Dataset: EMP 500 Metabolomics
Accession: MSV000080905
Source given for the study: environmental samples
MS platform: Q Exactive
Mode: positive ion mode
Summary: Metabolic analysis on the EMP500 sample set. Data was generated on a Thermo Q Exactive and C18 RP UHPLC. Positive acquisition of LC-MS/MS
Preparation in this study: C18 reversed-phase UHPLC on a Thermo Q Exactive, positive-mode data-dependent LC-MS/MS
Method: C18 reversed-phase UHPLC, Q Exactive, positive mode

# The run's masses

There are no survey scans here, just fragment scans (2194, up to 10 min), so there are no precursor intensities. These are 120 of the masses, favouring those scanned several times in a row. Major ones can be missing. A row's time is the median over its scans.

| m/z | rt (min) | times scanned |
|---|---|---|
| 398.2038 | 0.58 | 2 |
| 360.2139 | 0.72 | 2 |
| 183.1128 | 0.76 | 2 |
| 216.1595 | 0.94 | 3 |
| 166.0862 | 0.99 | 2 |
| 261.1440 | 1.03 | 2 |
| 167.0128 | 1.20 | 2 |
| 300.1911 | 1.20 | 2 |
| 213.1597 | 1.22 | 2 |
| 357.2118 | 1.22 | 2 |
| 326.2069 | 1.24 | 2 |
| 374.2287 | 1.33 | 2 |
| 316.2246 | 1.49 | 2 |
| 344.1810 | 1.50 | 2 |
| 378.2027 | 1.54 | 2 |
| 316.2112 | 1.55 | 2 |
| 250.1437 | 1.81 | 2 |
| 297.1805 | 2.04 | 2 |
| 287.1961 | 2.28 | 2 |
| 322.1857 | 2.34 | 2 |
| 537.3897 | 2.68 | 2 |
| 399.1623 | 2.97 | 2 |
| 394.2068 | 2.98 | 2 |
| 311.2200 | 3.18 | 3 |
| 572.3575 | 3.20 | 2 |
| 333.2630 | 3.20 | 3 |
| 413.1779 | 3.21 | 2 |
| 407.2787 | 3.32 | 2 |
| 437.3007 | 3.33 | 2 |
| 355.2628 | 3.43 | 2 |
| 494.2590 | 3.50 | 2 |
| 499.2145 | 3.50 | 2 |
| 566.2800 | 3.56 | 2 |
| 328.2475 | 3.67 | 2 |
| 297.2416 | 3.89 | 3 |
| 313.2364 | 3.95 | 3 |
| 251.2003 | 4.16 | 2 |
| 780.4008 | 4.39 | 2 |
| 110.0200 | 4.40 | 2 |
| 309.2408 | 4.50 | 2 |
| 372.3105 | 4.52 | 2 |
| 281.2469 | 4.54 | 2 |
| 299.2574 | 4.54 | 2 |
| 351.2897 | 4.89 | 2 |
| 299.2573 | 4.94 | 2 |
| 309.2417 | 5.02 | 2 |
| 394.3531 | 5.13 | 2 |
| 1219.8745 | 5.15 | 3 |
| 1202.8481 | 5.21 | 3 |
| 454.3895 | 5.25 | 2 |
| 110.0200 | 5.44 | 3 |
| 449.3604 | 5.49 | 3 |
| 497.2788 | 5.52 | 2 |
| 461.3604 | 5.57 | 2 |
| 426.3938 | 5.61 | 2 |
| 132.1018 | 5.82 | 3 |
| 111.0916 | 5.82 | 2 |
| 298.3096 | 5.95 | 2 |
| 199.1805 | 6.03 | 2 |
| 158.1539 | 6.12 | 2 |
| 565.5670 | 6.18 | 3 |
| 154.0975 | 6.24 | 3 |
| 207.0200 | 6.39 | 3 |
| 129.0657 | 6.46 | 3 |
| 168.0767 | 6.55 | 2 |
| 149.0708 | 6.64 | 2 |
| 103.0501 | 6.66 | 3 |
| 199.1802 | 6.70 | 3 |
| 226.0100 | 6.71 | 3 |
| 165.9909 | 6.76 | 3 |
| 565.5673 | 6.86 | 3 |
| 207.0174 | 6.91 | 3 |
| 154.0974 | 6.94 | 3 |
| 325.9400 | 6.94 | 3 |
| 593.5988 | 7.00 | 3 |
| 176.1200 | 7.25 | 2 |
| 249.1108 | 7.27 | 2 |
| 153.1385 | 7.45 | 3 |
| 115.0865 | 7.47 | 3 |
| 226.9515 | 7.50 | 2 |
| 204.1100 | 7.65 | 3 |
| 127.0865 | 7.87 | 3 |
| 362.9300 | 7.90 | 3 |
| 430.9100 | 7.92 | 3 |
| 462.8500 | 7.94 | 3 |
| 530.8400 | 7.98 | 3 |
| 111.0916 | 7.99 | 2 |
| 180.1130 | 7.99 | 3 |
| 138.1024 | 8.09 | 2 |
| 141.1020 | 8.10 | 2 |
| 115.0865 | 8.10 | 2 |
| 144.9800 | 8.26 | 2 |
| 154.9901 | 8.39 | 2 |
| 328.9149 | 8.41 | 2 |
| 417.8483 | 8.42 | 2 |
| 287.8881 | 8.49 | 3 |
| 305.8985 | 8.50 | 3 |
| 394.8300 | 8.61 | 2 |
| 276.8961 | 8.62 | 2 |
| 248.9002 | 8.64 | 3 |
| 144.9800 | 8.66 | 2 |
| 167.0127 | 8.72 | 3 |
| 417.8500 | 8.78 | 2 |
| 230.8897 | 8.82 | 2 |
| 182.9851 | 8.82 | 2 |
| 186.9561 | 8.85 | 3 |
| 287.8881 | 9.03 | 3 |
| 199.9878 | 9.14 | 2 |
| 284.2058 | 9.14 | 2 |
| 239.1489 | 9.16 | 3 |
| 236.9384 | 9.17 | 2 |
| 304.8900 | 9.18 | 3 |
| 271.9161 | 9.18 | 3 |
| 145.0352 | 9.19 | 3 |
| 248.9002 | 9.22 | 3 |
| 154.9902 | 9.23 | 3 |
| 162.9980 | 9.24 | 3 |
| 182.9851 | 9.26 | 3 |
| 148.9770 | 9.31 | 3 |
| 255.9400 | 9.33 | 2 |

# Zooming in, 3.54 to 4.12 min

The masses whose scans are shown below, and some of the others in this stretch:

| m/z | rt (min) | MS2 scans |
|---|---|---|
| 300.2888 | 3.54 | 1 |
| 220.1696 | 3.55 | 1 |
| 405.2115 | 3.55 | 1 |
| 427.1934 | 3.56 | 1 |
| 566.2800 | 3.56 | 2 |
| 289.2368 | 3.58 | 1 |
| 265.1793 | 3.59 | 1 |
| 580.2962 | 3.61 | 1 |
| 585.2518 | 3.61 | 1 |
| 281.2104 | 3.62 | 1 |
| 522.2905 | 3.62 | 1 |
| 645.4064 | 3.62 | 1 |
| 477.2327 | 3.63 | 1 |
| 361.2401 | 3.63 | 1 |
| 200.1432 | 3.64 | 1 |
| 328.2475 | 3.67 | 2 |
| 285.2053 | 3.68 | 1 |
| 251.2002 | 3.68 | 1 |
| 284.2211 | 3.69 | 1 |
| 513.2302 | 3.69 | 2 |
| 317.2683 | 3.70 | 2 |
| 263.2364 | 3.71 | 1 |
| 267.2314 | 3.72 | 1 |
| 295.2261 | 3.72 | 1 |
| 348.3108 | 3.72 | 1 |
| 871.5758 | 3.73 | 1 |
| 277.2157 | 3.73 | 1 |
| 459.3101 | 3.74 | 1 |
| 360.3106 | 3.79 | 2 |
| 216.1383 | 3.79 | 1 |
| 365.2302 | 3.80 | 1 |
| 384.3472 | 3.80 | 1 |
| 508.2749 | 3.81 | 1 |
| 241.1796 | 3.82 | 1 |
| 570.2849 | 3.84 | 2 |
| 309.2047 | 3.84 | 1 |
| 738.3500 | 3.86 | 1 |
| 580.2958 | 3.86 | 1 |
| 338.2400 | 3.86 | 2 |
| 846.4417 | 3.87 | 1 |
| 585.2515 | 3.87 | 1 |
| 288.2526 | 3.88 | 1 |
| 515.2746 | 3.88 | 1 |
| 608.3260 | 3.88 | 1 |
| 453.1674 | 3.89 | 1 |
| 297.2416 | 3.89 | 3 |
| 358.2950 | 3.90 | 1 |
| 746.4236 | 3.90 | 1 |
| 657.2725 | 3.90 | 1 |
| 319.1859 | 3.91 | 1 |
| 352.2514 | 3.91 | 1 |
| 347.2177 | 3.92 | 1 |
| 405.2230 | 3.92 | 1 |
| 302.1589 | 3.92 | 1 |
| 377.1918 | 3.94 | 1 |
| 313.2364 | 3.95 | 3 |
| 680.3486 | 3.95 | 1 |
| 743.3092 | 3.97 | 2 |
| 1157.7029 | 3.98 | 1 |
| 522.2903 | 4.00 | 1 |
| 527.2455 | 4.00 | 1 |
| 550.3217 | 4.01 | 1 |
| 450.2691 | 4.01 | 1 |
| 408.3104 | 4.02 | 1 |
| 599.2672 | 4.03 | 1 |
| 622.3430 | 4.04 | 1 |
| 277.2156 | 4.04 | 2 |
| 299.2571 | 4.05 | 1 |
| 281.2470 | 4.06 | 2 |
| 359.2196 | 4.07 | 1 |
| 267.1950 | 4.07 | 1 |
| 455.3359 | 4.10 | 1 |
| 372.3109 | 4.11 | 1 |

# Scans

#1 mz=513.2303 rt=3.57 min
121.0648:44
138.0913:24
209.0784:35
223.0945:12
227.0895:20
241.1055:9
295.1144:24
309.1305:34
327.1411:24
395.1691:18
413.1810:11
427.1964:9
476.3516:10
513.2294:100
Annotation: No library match. No formula scored well.

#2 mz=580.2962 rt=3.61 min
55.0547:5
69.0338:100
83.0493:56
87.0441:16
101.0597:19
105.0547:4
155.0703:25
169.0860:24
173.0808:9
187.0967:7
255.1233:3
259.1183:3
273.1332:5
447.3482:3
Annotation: Ion C26H46NO13+, likely [M+NH4]+ of C26H42O13; structure open.
Peak formulas, by exact mass:
  273.1332 C13H21O6+
  187.0967 C9H15O4+
  173.0808 C8H13O4+
  169.0860 C9H13O3+
  155.0703 C8H11O3+
  105.0547 C4H9O3+
  101.0597 C5H9O2+
  87.0441 C4H7O2+
  83.0493 C5H7O+
  69.0338 C4H5O+
  55.0547 C4H7+

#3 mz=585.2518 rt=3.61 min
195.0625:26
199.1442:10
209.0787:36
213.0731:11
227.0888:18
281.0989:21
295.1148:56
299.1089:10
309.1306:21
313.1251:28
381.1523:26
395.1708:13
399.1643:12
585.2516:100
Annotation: Comes out with scan 2, and the two masses fit one molecule, C26H42O13, as [M+NH4]+ there and [M+Na]+ here. From this scan alone: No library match. No formula scored well.

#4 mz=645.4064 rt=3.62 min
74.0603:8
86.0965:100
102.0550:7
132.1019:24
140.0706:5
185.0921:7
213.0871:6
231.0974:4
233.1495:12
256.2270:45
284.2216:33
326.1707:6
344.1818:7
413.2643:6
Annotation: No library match. No formula scored well. Fragments with one fitting formula: 102.0550 C4H8NO2+, 86.0965 C5H12N+, 74.0603 C3H8NO+. Possible markers: 86.0965 (leucine or isoleucine immonium).

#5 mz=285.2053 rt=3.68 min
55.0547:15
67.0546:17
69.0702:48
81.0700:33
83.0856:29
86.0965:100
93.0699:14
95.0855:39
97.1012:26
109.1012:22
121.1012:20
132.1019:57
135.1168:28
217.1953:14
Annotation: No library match. No formula scored well. Fragments with one fitting formula: 135.1168 C10H15+, 121.1012 C9H13+, 109.1012 C8H13+, 97.1012 C7H13+, 95.0855 C7H11+, 93.0699 C7H9+, 86.0965 C5H12N+, 83.0856 C6H11+, 81.0700 C6H9+, 69.0702 C5H9+, 67.0546 C5H7+, 55.0547 C4H7+. Possible markers: 86.0965 (leucine or isoleucine immonium).

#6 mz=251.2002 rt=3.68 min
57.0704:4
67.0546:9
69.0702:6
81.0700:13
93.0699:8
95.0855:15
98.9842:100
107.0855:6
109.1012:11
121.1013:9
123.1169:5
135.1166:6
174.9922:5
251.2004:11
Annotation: Ion formula C16H27O2+; adduct and structure open. Some main peaks are unassigned, so the spectrum may be mixed.

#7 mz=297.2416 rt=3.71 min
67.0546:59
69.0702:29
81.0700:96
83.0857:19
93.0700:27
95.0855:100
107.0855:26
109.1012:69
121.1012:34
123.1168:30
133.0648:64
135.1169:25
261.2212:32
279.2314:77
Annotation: Ion formula C18H33O3+; adduct and structure open.
Peak formulas, by exact mass:
  279.2314 C18H31O2+ (H2O lost)
  261.2212 C18H29O+ (2 H2O lost)
  135.1169 C10H15+
  133.0648 C9H9O+
  123.1168 C9H15+
  121.1012 C9H13+
  109.1012 C8H13+
  107.0855 C8H11+
  95.0855 C7H11+
  93.0700 C7H9+
  83.0857 C6H11+
  81.0700 C6H9+
  69.0702 C5H9+
  67.0546 C5H7+

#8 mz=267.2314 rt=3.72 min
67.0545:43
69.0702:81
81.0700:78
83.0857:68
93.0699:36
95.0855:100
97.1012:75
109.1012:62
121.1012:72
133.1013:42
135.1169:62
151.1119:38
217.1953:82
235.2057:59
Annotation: Ion formula C17H31O2+; adduct and structure open.
Peak formulas, by exact mass:
  235.2057 C16H27O+ (CH4O lost)
  217.1953 C16H25+
  151.1119 C10H15O+
  135.1169 C10H15+
  133.1013 C10H13+
  121.1012 C9H13+
  109.1012 C8H13+
  97.1012 C7H13+
  95.0855 C7H11+
  93.0699 C7H9+
  83.0857 C6H11+
  81.0700 C6H9+
  69.0702 C5H9+
  67.0545 C5H7+

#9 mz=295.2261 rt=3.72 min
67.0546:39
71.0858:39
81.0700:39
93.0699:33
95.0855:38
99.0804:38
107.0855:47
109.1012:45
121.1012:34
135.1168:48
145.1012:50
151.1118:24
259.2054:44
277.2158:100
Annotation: Ion formula C18H31O3+; adduct and structure open.
Peak formulas, by exact mass:
  277.2158 C18H29O2+ (H2O lost)
  259.2054 C18H27O+ (2 H2O lost)
  151.1118 C10H15O+
  145.1012 C11H13+
  135.1168 C10H15+
  121.1012 C9H13+
  109.1012 C8H13+
  107.0855 C8H11+
  99.0804 C6H11O+
  95.0855 C7H11+
  93.0699 C7H9+
  81.0700 C6H9+
  71.0858 C5H11+
  67.0546 C5H7+

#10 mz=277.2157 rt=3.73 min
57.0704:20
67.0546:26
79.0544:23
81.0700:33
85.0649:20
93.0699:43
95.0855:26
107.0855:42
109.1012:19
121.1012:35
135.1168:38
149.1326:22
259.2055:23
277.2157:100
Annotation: Ion formula C18H29O2+; adduct and structure open.
Peak formulas, by exact mass:
  277.2157 precursor
  259.2055 C18H27O+ (H2O lost)
  149.1326 C11H17+
  135.1168 C10H15+
  121.1012 C9H13+
  109.1012 C8H13+
  107.0855 C8H11+
  95.0855 C7H11+
  93.0699 C7H9+
  85.0649 C5H9O+
  81.0700 C6H9+
  79.0544 C6H7+
  67.0546 C5H7+
  57.0704 C4H9+

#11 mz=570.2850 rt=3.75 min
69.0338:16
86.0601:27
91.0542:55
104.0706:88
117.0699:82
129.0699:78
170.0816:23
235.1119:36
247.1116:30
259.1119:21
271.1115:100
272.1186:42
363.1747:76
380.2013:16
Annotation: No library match. Ranked ion formulas (unconfirmed): C35H40NO6+, score 0.22. Fragments with one fitting formula: 170.0816 C8H12NO3+, 129.0699 C10H9+, 117.0699 C9H9+, 104.0706 C4H10NO2+, 91.0542 C7H7+, 86.0601 C4H8NO+, 69.0338 C4H5O+. Possible markers: 91.0542 (benzyl or tropylium).

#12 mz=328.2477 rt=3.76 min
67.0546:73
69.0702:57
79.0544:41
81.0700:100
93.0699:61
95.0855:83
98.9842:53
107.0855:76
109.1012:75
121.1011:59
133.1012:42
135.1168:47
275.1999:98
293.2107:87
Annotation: Ion formula C18H34NO4+; adduct and structure open.
Peak formulas, by exact mass:
  293.2107 C18H29O3+ (H2O + NH3 lost)
  275.1999 C18H27O2+ (2 H2O + NH3 lost)
  135.1168 C10H15+
  133.1012 C10H13+
  121.1011 C9H13+
  109.1012 C8H13+
  107.0855 C8H11+
  95.0855 C7H11+
  93.0699 C7H9+
  81.0700 C6H9+
  79.0544 C6H7+
  69.0702 C5H9+
  67.0546 C5H7+

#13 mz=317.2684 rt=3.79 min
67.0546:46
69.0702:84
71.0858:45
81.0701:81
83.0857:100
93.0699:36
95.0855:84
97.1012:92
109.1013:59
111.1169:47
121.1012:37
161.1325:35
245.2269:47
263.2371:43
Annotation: [M+H]+ of C18H36O4; probably 9,10-Dihydroxystearic acid, CCCCCCCCC(O)C(O)CCCCCCCC(=O)O or a near isomer.
Peak formulas, by exact mass:
  263.2371 C18H31O+ (3 H2O lost)
  245.2269 C18H29+
  161.1325 C12H17+
  121.1012 C9H13+
  111.1169 C8H15+
  109.1013 C8H13+
  97.1012 C7H13+
  95.0855 C7H11+
  93.0699 C7H9+
  83.0857 C6H11+
  81.0701 C6H9+
  71.0858 C5H11+
  69.0702 C5H9+
  67.0546 C5H7+

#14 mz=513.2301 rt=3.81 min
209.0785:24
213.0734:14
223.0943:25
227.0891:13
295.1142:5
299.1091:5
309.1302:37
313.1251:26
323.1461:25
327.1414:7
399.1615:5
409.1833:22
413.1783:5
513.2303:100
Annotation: Ion C23H38NaO11+, likely [M+Na]+ of C23H38O11; structure open.
Peak formulas, by exact mass:
  513.2303 precursor
  409.1833 C19H30NaO8+
  399.1615 C17H28NaO9+
  327.1414 C14H24NaO7+
  323.1461 C15H24NaO6+
  313.1251 C13H22NaO7+
  309.1302 C14H22NaO6+
  299.1091 C12H20NaO7+
  295.1142 C13H20NaO6+
  227.0891 C9H16NaO5+
  223.0943 C10H16NaO4+
  213.0734 C8H14NaO5+
  209.0785 C9H14NaO4+

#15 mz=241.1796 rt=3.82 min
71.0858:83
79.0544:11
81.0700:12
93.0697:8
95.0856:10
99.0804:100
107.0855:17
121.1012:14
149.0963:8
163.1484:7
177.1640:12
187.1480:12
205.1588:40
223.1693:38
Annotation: Tentatively the lipid FA 14:2;O (C14H24O3, [M+H]+).
Peak formulas, by exact mass:
  223.1693 C14H23O2+ (H2O lost)
  205.1588 C14H21O+ (2 H2O lost)
  187.1480 C14H19+ (3 H2O lost)
  177.1640 C13H21+ (CH2O2 + H2O lost)
  163.1484 C12H19+ (C2H6O3 lost)
  121.1012 C9H13+
  107.0855 C8H11+
  99.0804 C6H11O+
  95.0856 C7H11+
  93.0697 C7H9+
  81.0700 C6H9+
  79.0544 C6H7+
  71.0858 C5H11+

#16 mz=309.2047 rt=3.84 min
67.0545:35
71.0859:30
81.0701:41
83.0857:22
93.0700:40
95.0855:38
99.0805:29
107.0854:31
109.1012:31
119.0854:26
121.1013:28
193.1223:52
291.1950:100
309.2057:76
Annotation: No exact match. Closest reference: FA 18:3;O2 ([M+H-H2O]+ 293.2111), shifted by +15.9949 (+O). That gives C18H29O4+. Likely change: an extra oxygen (hydroxylated or oxidized form). Treat the relationship as a lead only.
Peak formulas, by exact mass:
  309.2057 precursor
  291.1950 C18H27O3+ (H2O lost)
  193.1223 C12H17O2+
  121.1013 C9H13+
  119.0854 C9H11+
  109.1012 C8H13+
  107.0854 C8H11+
  99.0805 C6H11O+
  95.0855 C7H11+
  93.0700 C7H9+
  83.0857 C6H11+
  81.0701 C6H9+
  67.0545 C5H7+

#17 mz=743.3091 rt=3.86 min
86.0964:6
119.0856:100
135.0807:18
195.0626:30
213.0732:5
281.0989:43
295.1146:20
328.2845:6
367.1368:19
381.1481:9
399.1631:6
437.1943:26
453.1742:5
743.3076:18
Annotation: Ion C33H52NaO17+, likely [M+Na]+ of C33H52O17; structure open. This ion alone may not settle the call.
Peak formulas, by exact mass:
  743.3076 precursor
  295.1146 C13H20NaO6+
  281.0989 C12H18NaO6+
  213.0732 C8H14NaO5+
  195.0626 C8H12NaO4+
  135.0807 C9H11O+
  119.0856 C9H11+

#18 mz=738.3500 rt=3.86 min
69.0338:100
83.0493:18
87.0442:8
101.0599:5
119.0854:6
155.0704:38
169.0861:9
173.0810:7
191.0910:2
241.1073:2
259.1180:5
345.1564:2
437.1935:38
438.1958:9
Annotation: Ion C33H56NO17+, likely [M+NH4]+ of C33H52O17; structure open.
Peak formulas, by exact mass:
  259.1180 C12H19O6+
  173.0810 C8H13O4+
  169.0861 C9H13O3+
  155.0704 C8H11O3+
  119.0854 C9H11+
  101.0599 C5H9O2+
  87.0442 C4H7O2+
  83.0493 C5H7O+
  69.0338 C4H5O+
Ranked candidates for C33H52O17 [M+NH4]+:
  COC(=O)CC(C)OC(=O)CC(C)OC(=O)CC(C)OC(=O)CC(C)OC(=O)CC(C)OC(=O)CC(C)OC(=O)CC(C)OC(=O)CC(C)O (in silico), p=20%
  not listed, p=80%

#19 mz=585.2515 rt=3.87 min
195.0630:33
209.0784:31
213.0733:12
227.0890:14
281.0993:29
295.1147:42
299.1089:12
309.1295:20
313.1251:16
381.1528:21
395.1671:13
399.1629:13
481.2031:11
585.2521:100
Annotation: Ion C26H42NaO13+, likely [M+Na]+ of C26H42O13; structure open.
Peak formulas, by exact mass:
  585.2521 precursor
  481.2031 C22H34NaO10+
  395.1671 C18H28NaO8+
  313.1251 C13H22NaO7+
  309.1295 C14H22NaO6+
  299.1089 C12H20NaO7+
  295.1147 C13H20NaO6+
  281.0993 C12H18NaO6+
  227.0890 C9H16NaO5+
  213.0733 C8H14NaO5+
  209.0784 C9H14NaO4+
  195.0630 C8H12NaO4+

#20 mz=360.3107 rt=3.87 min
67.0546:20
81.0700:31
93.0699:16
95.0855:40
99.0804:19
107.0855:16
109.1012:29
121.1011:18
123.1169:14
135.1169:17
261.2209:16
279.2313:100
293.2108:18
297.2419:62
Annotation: Ion C20H42NO4+, likely [M+NH4]+ of C20H38O4; structure open.
Peak formulas, by exact mass:
  297.2419 C18H33O3+
  279.2313 C18H31O2+
  261.2209 C18H29O+
  135.1169 C10H15+
  123.1169 C9H15+
  121.1011 C9H13+
  109.1012 C8H13+
  107.0855 C8H11+
  99.0804 C6H11O+
  95.0855 C7H11+
  93.0699 C7H9+
  81.0700 C6H9+
  67.0546 C5H7+

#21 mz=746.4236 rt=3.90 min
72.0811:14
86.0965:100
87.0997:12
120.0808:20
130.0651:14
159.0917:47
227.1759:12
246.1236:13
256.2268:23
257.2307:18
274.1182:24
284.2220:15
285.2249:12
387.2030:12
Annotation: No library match. No formula scored well. Fragments with one fitting formula: 159.0917 C10H11N2+, 130.0651 C9H8N+, 120.0808 C8H10N+, 86.0965 C5H12N+, 72.0811 C4H10N+. Possible markers: 159.0917 (tryptophan immonium), 120.0808 (phenylalanine immonium), 86.0965 (leucine or isoleucine immonium).

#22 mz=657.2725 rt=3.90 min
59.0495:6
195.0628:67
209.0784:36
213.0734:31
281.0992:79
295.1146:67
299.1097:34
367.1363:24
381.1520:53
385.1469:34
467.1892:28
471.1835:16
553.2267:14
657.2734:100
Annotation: Ion C29H46NaO15+, likely [M+Na]+ of C29H46O15; structure open.
Peak formulas, by exact mass:
  657.2734 precursor
  385.1469 C16H26NaO9+
  381.1520 C17H26NaO8+
  367.1363 C16H24NaO8+
  299.1097 C12H20NaO7+
  295.1146 C13H20NaO6+
  281.0992 C12H18NaO6+
  213.0734 C8H14NaO5+
  209.0784 C9H14NaO4+
  195.0628 C8H12NaO4+
  59.0495 C3H7O+
Ranked candidates for C29H46O15 [M+Na]+:
  COC(=O)CC(C)OC(=O)CC(C)OC(=O)CC(C)OC(=O)CC(C)OC(=O)CC(C)OC(=O)CC(C)OC(=O)CC(C)O (in silico), p=18%
  not listed, p=82%

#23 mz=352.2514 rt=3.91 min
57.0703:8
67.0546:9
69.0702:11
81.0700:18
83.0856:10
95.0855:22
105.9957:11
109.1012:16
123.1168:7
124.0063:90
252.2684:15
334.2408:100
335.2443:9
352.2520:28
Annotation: Ion C17H38NO4S+, likely [M+H]+ of C17H37NO4S; structure open.
Peak formulas, by exact mass:
  352.2520 precursor
  334.2408 C17H36NO3S+ (H2O lost)
  252.2684 C17H34N+
  124.0063 C2H6NO3S+
  123.1168 C9H15+
  109.1012 C8H13+
  105.9957 C2H4NO2S+
  95.0855 C7H11+
  83.0856 C6H11+
  81.0700 C6H9+
  69.0702 C5H9+
  67.0546 C5H7+
  57.0703 C4H9+

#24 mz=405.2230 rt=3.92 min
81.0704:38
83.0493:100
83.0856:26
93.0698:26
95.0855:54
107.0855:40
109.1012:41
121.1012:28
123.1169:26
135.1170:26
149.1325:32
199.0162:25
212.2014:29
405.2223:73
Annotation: Tentative composition C21H34NaO6+.
Peak formulas, by exact mass:
  405.2223 precursor
  149.1325 C11H17+
  135.1170 C10H15+
  123.1169 C9H15+
  121.1012 C9H13+
  109.1012 C8H13+
  107.0855 C8H11+
  95.0855 C7H11+
  93.0698 C7H9+
  83.0856 C6H11+
  83.0493 C5H7O+
  81.0704 C6H9+

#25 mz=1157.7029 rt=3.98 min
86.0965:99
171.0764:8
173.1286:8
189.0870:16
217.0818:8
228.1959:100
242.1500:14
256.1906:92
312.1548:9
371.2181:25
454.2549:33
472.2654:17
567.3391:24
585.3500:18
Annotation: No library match. No formula scored well. Fragments with one fitting formula: 171.0764 C7H11N2O3+, 86.0965 C5H12N+. Possible markers: 86.0965 (leucine or isoleucine immonium).

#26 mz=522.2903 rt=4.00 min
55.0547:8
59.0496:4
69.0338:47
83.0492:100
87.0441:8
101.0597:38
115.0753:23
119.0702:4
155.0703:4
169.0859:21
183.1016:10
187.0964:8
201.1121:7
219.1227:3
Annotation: Ion C24H44NO11+, likely [M+NH4]+ of C24H40O11; structure open. Class: Carboxylic acids and derivatives.
Peak formulas, by exact mass:
  201.1121 C10H17O4+
  187.0964 C9H15O4+
  183.1016 C10H15O3+
  169.0859 C9H13O3+
  155.0703 C8H11O3+
  119.0702 C5H11O3+
  115.0753 C6H11O2+
  101.0597 C5H9O2+
  87.0441 C4H7O2+
  83.0492 C5H7O+
  69.0338 C4H5O+
  59.0496 C3H7O+
  55.0547 C4H7+

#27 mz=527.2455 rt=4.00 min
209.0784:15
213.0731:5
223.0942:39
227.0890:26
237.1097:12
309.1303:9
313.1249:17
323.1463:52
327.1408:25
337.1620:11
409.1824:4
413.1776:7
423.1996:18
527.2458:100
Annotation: Comes out with scan 26, and the two masses fit one molecule, C24H40O11, as [M+NH4]+ there and [M+Na]+ here. So this ion is probably C24H40NaO11+.
Peak formulas, by exact mass:
  527.2458 precursor
  413.1776 C18H30NaO9+
  409.1824 C19H30NaO8+
  337.1620 C16H26NaO6+
  327.1408 C14H24NaO7+
  323.1463 C15H24NaO6+
  313.1249 C13H22NaO7+
  309.1303 C14H22NaO6+
  237.1097 C11H18NaO4+
  227.0890 C9H16NaO5+
  223.0942 C10H16NaO4+
  213.0731 C8H14NaO5+
  209.0784 C9H14NaO4+

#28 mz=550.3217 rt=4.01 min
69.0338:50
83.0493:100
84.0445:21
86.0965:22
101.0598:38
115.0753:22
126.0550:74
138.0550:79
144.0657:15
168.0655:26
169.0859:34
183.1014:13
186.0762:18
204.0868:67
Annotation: Tentative composition C26H48NO11+.
Peak formulas, by exact mass:
  204.0868 C8H14NO5+
  186.0762 C8H12NO4+
  183.1014 C10H15O3+
  169.0859 C9H13O3+
  168.0655 C8H10NO3+
  144.0657 C6H10NO3+
  138.0550 C7H8NO2+
  126.0550 C6H8NO2+
  115.0753 C6H11O2+
  101.0598 C5H9O2+
  86.0965 C5H12N+
  84.0445 C4H6NO+
  83.0493 C5H7O+
  69.0338 C4H5O+

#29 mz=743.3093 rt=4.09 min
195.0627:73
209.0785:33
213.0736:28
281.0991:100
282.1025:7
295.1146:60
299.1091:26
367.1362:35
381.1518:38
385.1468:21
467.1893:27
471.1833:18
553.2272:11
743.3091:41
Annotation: Ion C33H52NaO17+, likely [M+Na]+ of C33H52O17; structure open.
Peak formulas, by exact mass:
  743.3091 precursor
  471.1833 C20H32NaO11+
  385.1468 C16H26NaO9+
  381.1518 C17H26NaO8+
  367.1362 C16H24NaO8+
  299.1091 C12H20NaO7+
  295.1146 C13H20NaO6+
  281.0991 C12H18NaO6+
  213.0736 C8H14NaO5+
  209.0785 C9H14NaO4+
  195.0627 C8H12NaO4+
Ranked candidates for C33H52O17 [M+Na]+:
  COC(=O)CC(C)OC(=O)CC(C)OC(=O)CC(C)OC(=O)CC(C)OC(=O)CC(C)OC(=O)CC(C)OC(=O)CC(C)OC(=O)CC(C)O (in silico), p=16%
  not listed, p=84%

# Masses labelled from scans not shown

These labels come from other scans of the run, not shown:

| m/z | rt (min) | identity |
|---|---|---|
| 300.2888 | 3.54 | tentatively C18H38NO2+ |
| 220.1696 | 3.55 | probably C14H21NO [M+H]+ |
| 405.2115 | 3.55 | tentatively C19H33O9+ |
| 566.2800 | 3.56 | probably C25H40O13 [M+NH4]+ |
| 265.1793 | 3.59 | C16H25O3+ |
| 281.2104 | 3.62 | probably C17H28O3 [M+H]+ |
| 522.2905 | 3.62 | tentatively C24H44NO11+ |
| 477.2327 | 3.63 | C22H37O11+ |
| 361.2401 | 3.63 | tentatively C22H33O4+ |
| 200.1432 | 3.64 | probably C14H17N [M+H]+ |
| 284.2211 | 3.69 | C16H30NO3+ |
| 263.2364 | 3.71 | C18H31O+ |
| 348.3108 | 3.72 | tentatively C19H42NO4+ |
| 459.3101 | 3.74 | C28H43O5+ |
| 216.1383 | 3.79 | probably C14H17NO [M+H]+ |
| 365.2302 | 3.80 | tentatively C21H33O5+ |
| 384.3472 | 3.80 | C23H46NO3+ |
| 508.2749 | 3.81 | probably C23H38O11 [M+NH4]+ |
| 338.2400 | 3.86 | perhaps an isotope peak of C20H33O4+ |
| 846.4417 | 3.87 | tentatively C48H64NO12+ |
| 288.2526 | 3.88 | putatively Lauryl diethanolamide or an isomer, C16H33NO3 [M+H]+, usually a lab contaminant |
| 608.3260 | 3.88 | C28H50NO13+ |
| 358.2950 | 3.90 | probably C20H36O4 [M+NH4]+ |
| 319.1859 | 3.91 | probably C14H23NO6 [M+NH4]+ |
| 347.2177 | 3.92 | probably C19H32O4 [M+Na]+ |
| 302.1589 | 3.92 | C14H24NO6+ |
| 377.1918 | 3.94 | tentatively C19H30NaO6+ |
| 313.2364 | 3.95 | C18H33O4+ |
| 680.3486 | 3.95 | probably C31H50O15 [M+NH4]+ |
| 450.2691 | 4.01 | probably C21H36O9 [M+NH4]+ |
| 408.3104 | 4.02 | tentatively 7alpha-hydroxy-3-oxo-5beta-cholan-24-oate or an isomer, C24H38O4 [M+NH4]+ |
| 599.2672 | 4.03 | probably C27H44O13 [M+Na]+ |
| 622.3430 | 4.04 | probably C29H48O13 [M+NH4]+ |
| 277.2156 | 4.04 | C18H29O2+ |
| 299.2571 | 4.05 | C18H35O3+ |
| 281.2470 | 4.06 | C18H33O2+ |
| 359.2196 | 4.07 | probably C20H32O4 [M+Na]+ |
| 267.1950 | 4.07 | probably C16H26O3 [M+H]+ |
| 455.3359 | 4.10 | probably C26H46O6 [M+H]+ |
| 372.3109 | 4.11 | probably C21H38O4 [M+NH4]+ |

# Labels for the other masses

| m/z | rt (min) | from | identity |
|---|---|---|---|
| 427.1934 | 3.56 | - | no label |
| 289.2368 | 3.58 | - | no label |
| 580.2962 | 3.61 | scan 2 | probably C26H42O13 [M+NH4]+ |
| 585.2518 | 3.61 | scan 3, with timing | probably [M+Na]+ of the molecule that gives 580.2962 (C26H42O13) |
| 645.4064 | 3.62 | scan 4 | no label |
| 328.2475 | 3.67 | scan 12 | C18H34NO4+ |
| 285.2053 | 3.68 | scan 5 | no label |
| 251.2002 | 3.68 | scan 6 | probably C16H27O2+ (the spectrum may be mixed) |
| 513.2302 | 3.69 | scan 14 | probably C23H38O11 [M+Na]+ |
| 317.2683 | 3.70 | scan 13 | likely 9,10-Dihydroxystearic acid or an isomer, C18H36O4 [M+H]+ |
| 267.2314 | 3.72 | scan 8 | C17H31O2+ |
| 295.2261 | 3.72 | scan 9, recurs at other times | C18H31O3+ (perhaps background, or a peak's tail) |
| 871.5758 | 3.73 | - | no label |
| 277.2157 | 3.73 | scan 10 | C18H29O2+ |
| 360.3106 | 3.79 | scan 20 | probably C20H38O4 [M+NH4]+ |
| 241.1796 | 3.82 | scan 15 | tentatively FA 14:2;O, C14H24O3 [M+H]+ |
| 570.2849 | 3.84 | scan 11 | no label |
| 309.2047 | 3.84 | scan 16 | C18H29O4+ |
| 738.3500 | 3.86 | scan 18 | probably C33H52O17 [M+NH4]+ |
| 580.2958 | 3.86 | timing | probably [M+NH4]+ of the molecule that gives 585.2515 (C26H42O13) |
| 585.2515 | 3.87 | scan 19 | probably C26H42O13 [M+Na]+ |
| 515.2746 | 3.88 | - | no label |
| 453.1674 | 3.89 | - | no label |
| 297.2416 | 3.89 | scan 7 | C18H33O3+ |
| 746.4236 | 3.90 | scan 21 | no label |
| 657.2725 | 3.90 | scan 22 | probably C29H46O15 [M+Na]+ |
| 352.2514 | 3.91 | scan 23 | probably C17H37NO4S [M+H]+ |
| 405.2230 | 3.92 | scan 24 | tentatively C21H34NaO6+ |
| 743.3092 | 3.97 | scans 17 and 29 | probably C33H52O17 [M+Na]+ |
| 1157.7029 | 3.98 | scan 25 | no label |
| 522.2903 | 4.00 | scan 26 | probably C24H40O11 [M+NH4]+ |
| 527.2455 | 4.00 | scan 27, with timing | probably [M+Na]+ of the molecule that gives 522.2903 (C24H40O11) |
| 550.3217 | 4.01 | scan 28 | tentatively C26H48NO11+ |

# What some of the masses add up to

- At 3.61 min, 2 masses probably come from one molecule, C26H42O13: 580.2962 [M+NH4]+ and 585.2518 [M+Na]+.
- At 3.87 min, 2 masses probably come from one molecule, C26H42O13: 585.2515 [M+Na]+ and 580.2958 [M+NH4]+.
- At 4.00 min, 2 masses probably come from one molecule, C24H40O11: 522.2903 [M+NH4]+ and 527.2455 [M+Na]+.